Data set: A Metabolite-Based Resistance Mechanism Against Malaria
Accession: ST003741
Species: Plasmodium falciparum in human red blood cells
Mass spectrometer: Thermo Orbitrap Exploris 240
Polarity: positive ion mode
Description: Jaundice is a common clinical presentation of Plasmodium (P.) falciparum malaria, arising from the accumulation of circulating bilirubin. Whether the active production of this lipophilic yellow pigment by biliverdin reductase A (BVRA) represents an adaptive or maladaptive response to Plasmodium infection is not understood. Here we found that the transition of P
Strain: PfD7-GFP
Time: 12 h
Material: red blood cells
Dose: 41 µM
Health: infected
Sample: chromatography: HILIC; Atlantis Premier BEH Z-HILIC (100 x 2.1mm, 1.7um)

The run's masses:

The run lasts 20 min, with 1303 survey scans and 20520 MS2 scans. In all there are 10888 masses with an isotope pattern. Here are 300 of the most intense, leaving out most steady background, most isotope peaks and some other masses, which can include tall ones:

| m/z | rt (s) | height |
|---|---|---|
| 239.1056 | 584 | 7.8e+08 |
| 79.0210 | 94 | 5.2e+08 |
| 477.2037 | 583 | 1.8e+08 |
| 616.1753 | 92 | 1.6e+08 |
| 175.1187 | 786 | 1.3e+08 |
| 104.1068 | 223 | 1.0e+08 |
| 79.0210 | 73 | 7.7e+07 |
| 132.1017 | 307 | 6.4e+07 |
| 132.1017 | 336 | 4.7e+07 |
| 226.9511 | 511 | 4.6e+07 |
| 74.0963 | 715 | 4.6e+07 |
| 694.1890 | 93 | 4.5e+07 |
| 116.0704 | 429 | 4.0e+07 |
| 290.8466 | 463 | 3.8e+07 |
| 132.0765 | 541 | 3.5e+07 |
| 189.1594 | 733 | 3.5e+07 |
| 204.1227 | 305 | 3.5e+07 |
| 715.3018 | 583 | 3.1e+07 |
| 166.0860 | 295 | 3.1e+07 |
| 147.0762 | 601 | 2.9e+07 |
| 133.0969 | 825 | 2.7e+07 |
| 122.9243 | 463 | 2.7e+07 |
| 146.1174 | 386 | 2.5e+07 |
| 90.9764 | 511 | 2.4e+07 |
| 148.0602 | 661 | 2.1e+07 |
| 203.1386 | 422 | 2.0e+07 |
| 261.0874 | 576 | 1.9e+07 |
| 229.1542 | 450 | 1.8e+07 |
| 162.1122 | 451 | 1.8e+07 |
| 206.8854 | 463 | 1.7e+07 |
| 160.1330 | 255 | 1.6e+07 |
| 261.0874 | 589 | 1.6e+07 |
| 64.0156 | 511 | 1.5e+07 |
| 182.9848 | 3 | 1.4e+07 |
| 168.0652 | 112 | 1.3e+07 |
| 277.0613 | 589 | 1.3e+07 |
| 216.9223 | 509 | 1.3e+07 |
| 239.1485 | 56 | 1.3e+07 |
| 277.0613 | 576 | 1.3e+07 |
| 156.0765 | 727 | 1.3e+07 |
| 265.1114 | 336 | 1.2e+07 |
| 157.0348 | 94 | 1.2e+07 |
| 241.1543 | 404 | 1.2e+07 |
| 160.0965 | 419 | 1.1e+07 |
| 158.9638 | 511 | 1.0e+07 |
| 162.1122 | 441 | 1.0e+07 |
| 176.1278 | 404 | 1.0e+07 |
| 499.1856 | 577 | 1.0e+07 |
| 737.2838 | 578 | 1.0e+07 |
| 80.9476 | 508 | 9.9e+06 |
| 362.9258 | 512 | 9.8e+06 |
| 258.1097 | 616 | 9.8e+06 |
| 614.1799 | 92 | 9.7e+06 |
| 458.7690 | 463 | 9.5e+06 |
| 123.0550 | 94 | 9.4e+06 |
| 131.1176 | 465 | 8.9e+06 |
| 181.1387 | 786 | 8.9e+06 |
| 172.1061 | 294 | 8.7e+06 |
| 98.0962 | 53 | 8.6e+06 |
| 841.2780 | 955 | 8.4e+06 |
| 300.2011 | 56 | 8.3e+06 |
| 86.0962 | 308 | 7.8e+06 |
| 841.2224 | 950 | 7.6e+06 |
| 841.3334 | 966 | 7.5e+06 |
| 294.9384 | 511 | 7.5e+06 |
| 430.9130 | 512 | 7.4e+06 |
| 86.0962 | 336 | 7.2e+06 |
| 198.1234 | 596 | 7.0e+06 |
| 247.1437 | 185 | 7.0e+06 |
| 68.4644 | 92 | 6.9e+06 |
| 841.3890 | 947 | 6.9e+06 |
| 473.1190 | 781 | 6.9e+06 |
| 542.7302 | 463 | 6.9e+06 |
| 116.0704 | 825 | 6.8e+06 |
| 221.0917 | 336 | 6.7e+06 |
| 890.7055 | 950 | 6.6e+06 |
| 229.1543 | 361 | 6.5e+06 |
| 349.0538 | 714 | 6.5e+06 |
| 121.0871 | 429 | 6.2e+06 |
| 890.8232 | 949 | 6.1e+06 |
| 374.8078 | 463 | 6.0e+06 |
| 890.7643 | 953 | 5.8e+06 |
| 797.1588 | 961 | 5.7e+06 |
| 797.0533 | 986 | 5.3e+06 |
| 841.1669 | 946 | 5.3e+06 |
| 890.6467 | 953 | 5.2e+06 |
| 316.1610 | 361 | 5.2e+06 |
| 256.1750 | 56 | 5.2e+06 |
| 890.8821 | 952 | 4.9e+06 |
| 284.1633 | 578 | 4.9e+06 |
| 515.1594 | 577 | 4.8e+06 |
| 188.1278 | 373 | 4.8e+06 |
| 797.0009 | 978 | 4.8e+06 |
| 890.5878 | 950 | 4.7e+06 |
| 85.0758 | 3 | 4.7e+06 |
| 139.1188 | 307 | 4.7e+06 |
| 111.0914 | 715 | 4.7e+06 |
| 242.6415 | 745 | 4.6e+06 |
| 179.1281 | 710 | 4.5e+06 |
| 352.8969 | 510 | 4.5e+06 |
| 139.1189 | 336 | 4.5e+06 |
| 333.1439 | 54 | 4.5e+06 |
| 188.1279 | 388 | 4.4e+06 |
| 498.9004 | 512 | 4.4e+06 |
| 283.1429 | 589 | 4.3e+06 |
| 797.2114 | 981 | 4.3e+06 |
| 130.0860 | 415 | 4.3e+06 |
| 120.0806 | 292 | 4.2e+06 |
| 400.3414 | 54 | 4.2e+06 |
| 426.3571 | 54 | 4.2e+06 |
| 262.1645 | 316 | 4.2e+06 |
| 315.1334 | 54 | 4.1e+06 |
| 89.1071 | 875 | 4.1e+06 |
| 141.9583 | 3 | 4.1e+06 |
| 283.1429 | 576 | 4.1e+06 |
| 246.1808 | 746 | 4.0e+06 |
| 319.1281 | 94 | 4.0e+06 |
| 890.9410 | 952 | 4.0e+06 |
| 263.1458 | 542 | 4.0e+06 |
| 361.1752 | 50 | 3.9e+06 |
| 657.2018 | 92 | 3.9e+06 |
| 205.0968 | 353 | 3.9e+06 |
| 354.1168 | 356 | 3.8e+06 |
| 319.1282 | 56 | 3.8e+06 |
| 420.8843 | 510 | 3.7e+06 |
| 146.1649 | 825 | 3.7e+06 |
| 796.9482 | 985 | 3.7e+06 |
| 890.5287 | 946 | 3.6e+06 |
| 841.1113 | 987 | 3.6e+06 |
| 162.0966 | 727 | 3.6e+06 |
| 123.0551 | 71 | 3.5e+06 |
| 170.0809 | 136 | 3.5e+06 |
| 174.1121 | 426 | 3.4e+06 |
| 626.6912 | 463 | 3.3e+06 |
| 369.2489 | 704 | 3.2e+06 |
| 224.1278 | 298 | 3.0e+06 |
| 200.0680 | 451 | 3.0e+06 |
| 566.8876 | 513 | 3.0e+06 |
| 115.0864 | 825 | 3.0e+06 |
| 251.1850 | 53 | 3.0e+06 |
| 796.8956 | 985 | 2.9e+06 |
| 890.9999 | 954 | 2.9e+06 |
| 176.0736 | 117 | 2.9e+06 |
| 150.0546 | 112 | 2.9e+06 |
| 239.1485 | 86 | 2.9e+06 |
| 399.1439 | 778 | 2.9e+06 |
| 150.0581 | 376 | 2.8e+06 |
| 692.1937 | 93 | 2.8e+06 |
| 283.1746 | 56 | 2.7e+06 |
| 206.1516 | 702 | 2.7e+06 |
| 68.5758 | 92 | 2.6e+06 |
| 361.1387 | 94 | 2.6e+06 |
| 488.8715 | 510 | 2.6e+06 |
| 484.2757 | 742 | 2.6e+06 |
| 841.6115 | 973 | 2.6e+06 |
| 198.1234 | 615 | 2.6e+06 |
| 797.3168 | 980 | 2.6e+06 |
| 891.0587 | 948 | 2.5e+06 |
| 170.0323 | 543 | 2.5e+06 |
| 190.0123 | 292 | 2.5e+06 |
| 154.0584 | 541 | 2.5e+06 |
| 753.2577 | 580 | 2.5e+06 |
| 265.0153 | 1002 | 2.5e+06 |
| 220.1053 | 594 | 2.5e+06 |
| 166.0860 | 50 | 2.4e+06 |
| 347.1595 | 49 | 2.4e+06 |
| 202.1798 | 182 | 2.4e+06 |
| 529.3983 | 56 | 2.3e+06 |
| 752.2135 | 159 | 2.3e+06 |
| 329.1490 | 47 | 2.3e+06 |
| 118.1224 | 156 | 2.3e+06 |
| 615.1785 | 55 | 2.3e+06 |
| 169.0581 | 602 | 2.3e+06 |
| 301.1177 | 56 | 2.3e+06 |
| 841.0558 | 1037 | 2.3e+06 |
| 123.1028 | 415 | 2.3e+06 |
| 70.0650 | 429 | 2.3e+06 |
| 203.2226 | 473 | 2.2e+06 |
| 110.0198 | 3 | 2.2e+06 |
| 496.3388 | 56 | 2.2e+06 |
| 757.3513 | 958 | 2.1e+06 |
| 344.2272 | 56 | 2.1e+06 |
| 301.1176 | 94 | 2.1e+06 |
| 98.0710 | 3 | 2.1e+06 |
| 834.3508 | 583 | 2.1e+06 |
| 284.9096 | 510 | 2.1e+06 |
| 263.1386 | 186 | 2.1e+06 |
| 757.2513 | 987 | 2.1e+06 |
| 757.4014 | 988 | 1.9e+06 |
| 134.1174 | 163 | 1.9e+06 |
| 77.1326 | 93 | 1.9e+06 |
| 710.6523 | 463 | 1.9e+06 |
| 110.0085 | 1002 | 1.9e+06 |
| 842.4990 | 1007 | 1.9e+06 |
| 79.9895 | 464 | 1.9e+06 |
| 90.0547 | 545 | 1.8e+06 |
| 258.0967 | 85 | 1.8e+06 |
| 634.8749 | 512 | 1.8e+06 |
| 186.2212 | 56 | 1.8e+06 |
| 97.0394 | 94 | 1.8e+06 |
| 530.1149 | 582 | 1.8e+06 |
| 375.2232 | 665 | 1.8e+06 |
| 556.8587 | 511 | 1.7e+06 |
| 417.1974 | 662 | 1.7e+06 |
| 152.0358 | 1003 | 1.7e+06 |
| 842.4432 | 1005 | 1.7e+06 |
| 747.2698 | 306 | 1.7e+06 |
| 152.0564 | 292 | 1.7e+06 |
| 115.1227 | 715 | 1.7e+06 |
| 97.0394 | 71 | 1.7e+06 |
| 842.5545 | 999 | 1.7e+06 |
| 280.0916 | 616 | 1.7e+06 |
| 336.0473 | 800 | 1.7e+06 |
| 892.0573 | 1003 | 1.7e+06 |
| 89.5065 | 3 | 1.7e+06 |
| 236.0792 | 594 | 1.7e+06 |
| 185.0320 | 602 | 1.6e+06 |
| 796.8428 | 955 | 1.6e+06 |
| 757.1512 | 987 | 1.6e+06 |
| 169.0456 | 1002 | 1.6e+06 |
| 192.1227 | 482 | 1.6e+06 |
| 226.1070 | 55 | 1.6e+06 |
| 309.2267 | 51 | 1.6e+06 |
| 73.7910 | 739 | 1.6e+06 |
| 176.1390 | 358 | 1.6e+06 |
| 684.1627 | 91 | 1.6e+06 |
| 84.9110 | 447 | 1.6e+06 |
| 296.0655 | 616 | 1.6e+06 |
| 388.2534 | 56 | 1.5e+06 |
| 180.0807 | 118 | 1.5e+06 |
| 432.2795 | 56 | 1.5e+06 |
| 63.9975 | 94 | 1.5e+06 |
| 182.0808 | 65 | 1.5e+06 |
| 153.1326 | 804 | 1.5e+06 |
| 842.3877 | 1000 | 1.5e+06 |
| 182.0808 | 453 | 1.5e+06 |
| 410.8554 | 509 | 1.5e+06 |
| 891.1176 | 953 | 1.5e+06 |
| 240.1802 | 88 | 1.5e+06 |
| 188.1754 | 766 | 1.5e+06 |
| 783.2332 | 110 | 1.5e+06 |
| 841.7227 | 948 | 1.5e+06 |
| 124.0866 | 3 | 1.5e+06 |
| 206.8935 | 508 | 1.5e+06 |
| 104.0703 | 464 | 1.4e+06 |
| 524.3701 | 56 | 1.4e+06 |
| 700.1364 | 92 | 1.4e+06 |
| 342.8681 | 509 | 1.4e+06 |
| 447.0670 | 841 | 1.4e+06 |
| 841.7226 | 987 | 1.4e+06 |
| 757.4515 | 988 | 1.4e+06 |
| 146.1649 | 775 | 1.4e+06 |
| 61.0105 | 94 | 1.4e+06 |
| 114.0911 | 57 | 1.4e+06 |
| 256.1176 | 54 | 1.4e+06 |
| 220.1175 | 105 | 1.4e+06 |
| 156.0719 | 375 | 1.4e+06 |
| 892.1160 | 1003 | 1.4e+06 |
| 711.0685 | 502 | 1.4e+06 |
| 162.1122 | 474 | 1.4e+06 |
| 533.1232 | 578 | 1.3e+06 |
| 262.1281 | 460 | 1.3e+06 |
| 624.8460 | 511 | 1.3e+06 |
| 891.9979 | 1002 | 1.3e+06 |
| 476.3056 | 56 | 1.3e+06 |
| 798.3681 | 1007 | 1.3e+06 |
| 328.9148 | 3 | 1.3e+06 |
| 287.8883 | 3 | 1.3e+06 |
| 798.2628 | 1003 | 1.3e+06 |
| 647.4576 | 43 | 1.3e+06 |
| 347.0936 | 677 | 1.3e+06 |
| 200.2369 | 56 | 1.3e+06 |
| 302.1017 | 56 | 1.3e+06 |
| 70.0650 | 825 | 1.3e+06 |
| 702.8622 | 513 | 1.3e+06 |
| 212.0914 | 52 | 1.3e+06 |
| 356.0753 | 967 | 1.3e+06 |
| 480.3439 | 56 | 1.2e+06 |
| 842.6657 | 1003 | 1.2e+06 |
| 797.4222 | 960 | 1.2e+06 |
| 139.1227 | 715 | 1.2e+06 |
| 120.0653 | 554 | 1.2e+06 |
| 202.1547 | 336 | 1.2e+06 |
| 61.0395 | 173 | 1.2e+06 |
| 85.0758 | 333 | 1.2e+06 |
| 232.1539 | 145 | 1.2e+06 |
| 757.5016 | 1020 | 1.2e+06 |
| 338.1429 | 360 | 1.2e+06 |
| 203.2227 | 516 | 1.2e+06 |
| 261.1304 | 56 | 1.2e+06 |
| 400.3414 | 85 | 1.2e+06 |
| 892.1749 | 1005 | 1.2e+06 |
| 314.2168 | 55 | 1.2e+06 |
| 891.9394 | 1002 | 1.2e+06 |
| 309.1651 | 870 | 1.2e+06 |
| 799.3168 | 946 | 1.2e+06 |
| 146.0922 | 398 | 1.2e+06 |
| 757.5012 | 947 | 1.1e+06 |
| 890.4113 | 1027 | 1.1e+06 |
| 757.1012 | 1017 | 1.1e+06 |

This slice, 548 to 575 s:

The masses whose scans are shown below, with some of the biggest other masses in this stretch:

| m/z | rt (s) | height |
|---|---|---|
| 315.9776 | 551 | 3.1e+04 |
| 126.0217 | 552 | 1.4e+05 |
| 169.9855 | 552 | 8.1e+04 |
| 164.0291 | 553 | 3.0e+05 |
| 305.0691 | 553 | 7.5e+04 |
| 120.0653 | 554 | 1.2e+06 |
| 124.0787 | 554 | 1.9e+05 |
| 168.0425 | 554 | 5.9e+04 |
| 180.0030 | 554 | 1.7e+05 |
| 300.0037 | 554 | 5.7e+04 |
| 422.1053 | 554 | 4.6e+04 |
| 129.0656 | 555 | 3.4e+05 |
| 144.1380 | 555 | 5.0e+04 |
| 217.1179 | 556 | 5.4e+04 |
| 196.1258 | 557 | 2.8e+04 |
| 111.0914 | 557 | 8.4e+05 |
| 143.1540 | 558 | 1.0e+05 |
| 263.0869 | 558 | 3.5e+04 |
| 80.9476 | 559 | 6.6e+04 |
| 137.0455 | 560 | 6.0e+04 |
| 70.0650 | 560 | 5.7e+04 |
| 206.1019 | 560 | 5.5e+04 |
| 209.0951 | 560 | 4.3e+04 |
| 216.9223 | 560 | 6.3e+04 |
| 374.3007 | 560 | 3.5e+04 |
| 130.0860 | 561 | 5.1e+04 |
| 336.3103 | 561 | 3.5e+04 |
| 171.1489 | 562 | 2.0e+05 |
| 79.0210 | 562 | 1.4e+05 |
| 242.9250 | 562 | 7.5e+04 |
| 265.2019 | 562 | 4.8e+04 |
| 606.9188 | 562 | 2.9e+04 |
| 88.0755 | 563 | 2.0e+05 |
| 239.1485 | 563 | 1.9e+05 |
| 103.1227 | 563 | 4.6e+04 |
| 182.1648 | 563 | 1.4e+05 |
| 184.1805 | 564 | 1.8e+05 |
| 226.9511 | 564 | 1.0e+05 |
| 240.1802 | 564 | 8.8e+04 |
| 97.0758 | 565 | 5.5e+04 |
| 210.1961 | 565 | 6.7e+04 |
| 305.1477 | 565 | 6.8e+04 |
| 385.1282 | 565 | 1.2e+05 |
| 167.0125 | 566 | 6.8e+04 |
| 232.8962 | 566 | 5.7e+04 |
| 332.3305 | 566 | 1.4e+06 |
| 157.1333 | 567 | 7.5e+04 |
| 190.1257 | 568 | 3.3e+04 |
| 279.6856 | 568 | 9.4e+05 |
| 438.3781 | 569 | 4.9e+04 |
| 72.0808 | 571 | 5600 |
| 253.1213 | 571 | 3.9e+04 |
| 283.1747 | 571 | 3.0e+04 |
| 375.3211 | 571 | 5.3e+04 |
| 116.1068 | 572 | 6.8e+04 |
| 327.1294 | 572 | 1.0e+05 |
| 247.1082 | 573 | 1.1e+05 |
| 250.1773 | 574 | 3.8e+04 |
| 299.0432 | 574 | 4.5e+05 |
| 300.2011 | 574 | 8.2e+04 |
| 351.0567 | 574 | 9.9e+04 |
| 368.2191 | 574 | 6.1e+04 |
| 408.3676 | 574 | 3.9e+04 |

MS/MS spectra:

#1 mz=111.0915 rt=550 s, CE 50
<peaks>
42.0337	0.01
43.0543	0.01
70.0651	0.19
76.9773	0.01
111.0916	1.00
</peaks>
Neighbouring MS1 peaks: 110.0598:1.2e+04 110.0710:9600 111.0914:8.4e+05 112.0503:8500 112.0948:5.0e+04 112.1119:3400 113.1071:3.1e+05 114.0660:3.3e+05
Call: Composition C6H11N2+; not identified further.

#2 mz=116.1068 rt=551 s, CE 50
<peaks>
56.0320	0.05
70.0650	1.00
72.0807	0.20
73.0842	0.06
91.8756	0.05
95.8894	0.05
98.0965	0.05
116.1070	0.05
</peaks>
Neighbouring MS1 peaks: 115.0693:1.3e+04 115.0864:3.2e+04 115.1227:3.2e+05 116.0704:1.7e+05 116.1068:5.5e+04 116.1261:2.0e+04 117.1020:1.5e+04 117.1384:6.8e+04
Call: Composition C6H14NO+; not identified further. A better scan would help confirm this. The spectrum may be mixed.

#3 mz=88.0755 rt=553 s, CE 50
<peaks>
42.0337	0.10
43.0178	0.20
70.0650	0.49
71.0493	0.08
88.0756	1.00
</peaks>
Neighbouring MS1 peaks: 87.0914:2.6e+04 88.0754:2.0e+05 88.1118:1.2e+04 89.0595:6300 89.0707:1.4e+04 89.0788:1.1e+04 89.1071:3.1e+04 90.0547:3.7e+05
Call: C4H10NO+; most likely C4H9NO as [M+H]+. No structure assigned.
Structure candidates for C4H9NO [M+H]+, most likely first: 0.10 Dimethylacetamide, CC(=O)N(C)C | 0.06 N-ethylacetamide, CCNC(C)=O | 0.04 2-(1-Aziridinyl)ethanol, OCCN1CC1 | 0.80 something else

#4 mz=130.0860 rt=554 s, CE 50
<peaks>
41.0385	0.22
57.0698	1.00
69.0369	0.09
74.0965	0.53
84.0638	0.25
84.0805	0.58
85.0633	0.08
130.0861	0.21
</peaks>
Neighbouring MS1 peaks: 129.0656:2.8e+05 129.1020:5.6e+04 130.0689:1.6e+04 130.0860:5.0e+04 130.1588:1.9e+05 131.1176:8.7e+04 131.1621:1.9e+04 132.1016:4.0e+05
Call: C6H12NO2+; most likely C6H11NO2 as [M+H]+. No structure assigned.
Structure candidates for C6H11NO2 [M+H]+, most likely first: 0.21 Pipecolic acid, O=C(O)C1CCCCN1 | 0.03 2-imino-4-methylpentanoic acid, CC(C)CC(=N)C(=O)O | 0.76 something else

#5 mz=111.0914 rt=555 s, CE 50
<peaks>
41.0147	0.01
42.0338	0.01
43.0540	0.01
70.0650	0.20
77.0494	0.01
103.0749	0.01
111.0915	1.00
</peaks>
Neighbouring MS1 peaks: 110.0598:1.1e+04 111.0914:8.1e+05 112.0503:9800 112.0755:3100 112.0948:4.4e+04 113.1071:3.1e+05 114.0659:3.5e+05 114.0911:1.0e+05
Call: Composition C6H11N2+; not identified further.

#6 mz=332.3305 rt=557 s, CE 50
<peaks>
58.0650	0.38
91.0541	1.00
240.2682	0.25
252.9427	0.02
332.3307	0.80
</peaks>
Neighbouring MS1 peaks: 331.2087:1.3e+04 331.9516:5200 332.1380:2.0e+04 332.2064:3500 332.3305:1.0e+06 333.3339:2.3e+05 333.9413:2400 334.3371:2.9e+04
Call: Benzyl-dimethyl-tetradecylammonium, CCCCCCCCCCCCCC[N+](C)(C)Cc1ccccc1 or a close isomer (C23H42N, [M]+). Class: Benzene and substituted derivatives.

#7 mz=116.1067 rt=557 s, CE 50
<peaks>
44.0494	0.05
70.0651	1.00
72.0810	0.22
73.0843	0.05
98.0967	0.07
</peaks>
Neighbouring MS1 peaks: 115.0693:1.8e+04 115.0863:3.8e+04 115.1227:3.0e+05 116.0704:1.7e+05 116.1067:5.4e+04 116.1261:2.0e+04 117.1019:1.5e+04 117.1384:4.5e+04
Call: Composition C6H14NO+; not identified further.

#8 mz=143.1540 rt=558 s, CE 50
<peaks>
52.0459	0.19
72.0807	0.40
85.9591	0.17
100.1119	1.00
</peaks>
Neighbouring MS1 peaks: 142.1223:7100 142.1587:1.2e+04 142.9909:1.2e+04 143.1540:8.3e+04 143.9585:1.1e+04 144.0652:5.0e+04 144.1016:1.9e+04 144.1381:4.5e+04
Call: Composition C8H19N2+; not identified further.

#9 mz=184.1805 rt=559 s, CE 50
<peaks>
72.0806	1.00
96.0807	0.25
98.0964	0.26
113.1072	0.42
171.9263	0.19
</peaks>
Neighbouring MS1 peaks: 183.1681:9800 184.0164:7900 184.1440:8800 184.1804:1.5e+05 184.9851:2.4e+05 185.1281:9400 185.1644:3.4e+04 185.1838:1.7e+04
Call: C10H22N3+; most likely C10H21N3 as [M+H]+. No structure assigned.
Structure candidates for C10H21N3 [M+H]+, most likely first: 0.18 N'-(3,4,5,6-tetrahydro-2H-azepin-7-yl)butane-1,4-diamine, NCCCCNC1=NCCCCC1 | 0.82 something else

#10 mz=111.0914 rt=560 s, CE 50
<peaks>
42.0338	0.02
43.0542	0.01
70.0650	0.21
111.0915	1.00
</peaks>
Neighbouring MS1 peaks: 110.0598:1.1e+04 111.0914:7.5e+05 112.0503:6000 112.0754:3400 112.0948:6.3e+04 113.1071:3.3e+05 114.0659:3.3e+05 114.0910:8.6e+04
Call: Composition C6H11N2+; not identified further.

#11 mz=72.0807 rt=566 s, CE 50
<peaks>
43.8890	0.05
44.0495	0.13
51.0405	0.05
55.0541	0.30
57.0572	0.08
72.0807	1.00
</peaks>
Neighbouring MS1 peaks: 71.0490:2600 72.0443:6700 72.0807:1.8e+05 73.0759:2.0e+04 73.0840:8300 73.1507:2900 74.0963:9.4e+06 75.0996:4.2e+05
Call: C4H10N+; most likely C4H9N as [M+H]+. No structure assigned.
Structure candidates, most likely first: 0.21 Pyrrolidine, C1CCNC1 as [M+H]+ | 0.05 1-amino-2-methylpropan-2-ol, CC(C)(O)CN as [M+H-H2O]+ | 0.74 something else

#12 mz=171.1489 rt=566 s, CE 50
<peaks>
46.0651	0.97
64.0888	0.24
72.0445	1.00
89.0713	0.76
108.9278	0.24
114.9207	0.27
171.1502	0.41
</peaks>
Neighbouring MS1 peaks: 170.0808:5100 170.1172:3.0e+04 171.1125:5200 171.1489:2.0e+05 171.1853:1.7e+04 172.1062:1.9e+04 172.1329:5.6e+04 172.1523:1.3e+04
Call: Likely 3-Cyclohexyl-1,1-dimethylurea, CN(C)C(=O)NC1CCCCC1 (C9H18N2O, [M+H]+). Class: Organic carbonic acids and derivatives.
Structure candidates for C9H18N2O [M+H]+, most likely first: 0.88 3-Cyclohexyl-1,1-dimethylurea, CN(C)C(=O)NC1CCCCC1 | 0.12 something else

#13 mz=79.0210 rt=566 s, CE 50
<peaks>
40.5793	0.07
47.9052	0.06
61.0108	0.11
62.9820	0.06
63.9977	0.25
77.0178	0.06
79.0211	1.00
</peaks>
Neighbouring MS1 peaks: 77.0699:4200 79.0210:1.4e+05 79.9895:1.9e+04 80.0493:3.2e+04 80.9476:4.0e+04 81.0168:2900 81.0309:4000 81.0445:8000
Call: [M+H]+ of C2H6OS; a weak lead is Dimethyl sulfoxide, C[S+](C)[O-] or something close to it.
Structure candidates for C2H6OS [M+H]+, most likely first: 0.42 Dimethyl sulfoxide, C[S+](C)[O-] | 0.08 2-Mercaptoethanol, OCCS | 0.50 something else

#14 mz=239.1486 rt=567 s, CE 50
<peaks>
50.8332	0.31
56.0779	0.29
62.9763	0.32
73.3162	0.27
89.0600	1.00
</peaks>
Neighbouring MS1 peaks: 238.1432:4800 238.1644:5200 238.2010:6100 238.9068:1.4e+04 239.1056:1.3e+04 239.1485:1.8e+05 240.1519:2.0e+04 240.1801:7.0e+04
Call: [M+H]+ of C10H22O6; best candidate, uncertain: pentaethylene glycol, OCCOCCOCCOCCOCCO. Much of the strong signal is not assigned to this ion.

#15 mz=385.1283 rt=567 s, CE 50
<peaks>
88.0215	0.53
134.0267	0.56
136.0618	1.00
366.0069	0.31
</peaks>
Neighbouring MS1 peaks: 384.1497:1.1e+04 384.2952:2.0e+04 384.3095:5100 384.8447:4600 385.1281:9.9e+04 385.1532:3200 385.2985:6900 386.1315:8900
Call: Likely S-adenosylhomocysteine, Nc1ncnc2c1ncn2C1OC(CSCCC(N)C(=O)O)C(O)C1O (C14H20N6O5S, [M+H]+). Class: 5'-deoxyribonucleosides.
Structure candidates for C14H20N6O5S [M+H]+, most likely first: 0.83 S-adenosylhomocysteine, Nc1ncnc2c1ncn2C1OC(CSCCC(N)C(=O)O)C(O)C1O | 0.17 something else

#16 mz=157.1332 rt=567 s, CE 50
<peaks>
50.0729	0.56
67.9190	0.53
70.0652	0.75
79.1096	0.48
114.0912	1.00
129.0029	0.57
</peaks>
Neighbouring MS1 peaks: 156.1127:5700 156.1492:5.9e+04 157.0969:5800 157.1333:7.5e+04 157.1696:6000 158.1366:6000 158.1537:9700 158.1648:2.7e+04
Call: Tentative composition C8H17N2O+. Much of the strong signal is not assigned to this ion.

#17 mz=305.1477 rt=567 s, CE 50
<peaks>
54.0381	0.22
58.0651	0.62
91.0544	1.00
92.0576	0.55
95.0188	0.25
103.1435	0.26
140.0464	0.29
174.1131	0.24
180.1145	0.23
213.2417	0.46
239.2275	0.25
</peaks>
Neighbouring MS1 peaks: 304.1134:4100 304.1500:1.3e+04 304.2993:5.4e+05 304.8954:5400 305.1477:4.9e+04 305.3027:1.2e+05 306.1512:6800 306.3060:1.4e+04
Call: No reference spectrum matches. No formula scored well. Small ions: 91.0544 C7H7+, 58.0651 C3H8N+. Possible markers: 91.0544 (benzyl or tropylium). The spectrum may be mixed.

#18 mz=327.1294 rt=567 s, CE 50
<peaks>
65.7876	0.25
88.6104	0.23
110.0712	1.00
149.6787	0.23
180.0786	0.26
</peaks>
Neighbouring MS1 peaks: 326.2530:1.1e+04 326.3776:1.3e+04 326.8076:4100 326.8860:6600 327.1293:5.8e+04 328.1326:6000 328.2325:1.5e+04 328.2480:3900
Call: C13H19N4O6+; most likely C13H18N4O6 as [M+H]+. No structure assigned. Class: Carboxylic acids and derivatives. A better scan would help confirm this.
Structure candidates for C13H18N4O6 [M+H]+, most likely first: 0.13 CC(=O)NC(Cc1cnc[nH]1)C(=O)NC(CCC(=O)O)C(=O)O (in silico) | 0.87 something else

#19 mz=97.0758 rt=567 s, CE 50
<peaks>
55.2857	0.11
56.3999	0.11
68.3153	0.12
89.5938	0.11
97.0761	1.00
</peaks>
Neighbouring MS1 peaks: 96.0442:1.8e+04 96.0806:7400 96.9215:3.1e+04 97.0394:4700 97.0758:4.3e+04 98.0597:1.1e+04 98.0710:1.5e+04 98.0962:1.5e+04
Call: Composition C5H9N2+; not identified further. A better scan would help confirm this.

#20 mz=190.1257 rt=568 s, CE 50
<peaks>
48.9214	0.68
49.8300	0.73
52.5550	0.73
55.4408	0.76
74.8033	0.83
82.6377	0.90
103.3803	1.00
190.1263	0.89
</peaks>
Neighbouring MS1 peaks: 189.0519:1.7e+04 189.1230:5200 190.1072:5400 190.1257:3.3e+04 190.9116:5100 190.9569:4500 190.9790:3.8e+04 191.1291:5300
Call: Tentative composition C9H20NOS+. A better scan would help confirm this. Much of the strong signal is not assigned to this ion.

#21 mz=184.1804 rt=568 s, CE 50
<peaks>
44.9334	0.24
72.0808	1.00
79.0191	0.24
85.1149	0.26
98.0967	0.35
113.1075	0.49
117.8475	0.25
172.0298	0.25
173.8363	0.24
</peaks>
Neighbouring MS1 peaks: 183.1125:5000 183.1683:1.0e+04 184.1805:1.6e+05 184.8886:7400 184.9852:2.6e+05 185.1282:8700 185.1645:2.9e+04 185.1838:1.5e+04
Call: Tentative composition C10H22N3+.

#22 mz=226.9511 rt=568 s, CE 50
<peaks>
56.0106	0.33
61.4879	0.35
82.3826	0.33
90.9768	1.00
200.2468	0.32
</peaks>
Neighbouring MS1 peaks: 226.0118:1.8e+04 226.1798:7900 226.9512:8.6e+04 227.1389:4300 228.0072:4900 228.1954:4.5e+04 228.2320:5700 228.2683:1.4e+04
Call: Likely salt cluster ion. A better scan would help confirm this.

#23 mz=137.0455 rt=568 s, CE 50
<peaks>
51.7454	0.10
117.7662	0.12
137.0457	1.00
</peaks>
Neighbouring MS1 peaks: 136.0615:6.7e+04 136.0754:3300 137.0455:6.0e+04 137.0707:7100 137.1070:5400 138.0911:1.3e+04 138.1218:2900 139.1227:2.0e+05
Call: Tentative composition C5H5N4O+. A better scan would help confirm this.

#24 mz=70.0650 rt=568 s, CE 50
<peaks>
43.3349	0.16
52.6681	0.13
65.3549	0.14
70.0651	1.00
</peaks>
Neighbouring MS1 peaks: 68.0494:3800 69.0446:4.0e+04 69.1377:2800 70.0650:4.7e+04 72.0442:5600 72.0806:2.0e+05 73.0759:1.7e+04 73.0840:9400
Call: Composition C4H8N+; not identified further. Possibly formed in the source.

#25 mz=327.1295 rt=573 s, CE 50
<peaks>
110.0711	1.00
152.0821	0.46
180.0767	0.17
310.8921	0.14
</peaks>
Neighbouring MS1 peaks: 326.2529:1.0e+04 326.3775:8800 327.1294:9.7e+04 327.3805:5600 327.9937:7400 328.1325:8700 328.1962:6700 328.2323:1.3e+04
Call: C13H19N4O6+; most likely C13H18N4O6 as [M+H]+. No structure assigned. Class: Carboxylic acids and derivatives.
Structure candidates for C13H18N4O6 [M+H]+, most likely first: 0.14 CC(=O)NC(Cc1cnc[nH]1)C(=O)NC(CCC(=O)O)C(=O)O (in silico) | 0.86 something else

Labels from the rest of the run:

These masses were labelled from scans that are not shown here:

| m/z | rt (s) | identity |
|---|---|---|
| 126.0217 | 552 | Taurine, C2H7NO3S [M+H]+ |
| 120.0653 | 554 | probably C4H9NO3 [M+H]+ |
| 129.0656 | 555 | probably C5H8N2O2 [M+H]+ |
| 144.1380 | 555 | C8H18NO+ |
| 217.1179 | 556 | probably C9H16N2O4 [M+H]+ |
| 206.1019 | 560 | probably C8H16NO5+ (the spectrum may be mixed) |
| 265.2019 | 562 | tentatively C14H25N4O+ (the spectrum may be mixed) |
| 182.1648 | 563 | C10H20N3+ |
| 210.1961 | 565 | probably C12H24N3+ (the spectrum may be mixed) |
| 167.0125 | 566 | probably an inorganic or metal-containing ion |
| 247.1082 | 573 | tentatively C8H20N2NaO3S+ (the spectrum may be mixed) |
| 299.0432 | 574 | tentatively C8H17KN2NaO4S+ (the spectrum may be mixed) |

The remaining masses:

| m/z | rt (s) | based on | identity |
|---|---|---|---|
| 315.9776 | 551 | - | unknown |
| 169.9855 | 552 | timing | probably [M+2Na-H]+ of the molecule that gives 126.0217 (Taurine) |
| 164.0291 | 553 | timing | probably [M+2Na-H]+ of the molecule that gives 120.0653 (C4H9NO3) |
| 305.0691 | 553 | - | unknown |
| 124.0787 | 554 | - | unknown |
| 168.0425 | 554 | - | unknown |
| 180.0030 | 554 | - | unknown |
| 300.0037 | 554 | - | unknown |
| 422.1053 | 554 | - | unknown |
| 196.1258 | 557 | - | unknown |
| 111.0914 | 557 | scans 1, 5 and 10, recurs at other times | C6H11N2+ (perhaps background, or a peak's tail) |
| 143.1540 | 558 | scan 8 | C8H19N2+ |
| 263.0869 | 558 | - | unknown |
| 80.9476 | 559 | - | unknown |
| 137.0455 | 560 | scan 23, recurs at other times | tentatively C5H5N4O+ (perhaps background, or a peak's tail) |
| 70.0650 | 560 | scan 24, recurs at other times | probably C4H8N+ (perhaps background, or a peak's tail) |
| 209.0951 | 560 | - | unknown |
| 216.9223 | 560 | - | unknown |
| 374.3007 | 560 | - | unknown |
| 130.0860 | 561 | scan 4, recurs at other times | probably C6H11NO2 [M+H]+ (perhaps background, or a peak's tail) |
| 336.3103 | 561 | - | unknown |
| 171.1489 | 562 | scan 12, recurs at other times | likely 3-Cyclohexyl-1,1-dimethylurea, C9H18N2O [M+H]+ (perhaps background, or a peak's tail) |
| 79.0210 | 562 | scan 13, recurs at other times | tentatively Dimethyl sulfoxide or an isomer, C2H6OS [M+H]+, usually a lab contaminant (perhaps background, or a peak's tail) |
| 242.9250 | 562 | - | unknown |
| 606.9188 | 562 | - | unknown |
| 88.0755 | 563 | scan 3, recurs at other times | probably C4H9NO [M+H]+ (perhaps background, or a peak's tail) |
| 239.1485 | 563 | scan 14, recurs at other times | tentatively pentaethylene glycol, C10H22O6 [M+H]+ (the spectrum may be mixed), usually a lab contaminant (perhaps background, or a peak's tail) |
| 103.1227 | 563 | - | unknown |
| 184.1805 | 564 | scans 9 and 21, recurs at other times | probably C10H21N3 [M+H]+ (perhaps background, or a peak's tail) |
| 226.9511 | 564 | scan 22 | probably a salt cluster ion |
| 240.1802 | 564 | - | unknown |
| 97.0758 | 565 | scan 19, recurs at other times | probably C5H9N2+ (perhaps background, or a peak's tail) |
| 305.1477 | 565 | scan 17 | unknown |
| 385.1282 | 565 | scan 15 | likely S-adenosylhomocysteine, C14H20N6O5S [M+H]+ |
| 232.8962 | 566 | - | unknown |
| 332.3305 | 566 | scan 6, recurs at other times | Benzyl-dimethyl-tetradecylammonium or an isomer, C23H42N [M]+, usually a lab contaminant (perhaps background, or a peak's tail) |
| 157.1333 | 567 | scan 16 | tentatively C8H17N2O+ (the spectrum may be mixed) |
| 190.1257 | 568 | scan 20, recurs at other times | tentatively C9H20NOS+ (the spectrum may be mixed) (perhaps background, or a peak's tail) |
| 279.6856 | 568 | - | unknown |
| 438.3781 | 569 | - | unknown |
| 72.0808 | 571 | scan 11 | probably C4H9N [M+H]+ |
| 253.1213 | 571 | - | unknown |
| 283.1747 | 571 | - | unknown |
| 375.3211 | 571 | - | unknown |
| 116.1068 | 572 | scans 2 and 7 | probably C6H14NO+ (the spectrum may be mixed) |
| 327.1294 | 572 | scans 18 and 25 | probably C13H18N4O6 [M+H]+ |
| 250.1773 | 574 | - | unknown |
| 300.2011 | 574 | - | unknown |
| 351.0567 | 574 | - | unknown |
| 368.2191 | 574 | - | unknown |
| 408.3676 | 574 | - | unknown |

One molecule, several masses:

- At 552 s, 2 masses probably come from one molecule, Taurine (C2H7NO3S): 126.0217 [M+H]+ and 169.9855 [M+2Na-H]+.
- At 554 s, 2 masses probably come from one molecule, C4H9NO3: 120.0653 [M+H]+ and 164.0291 [M+2Na-H]+.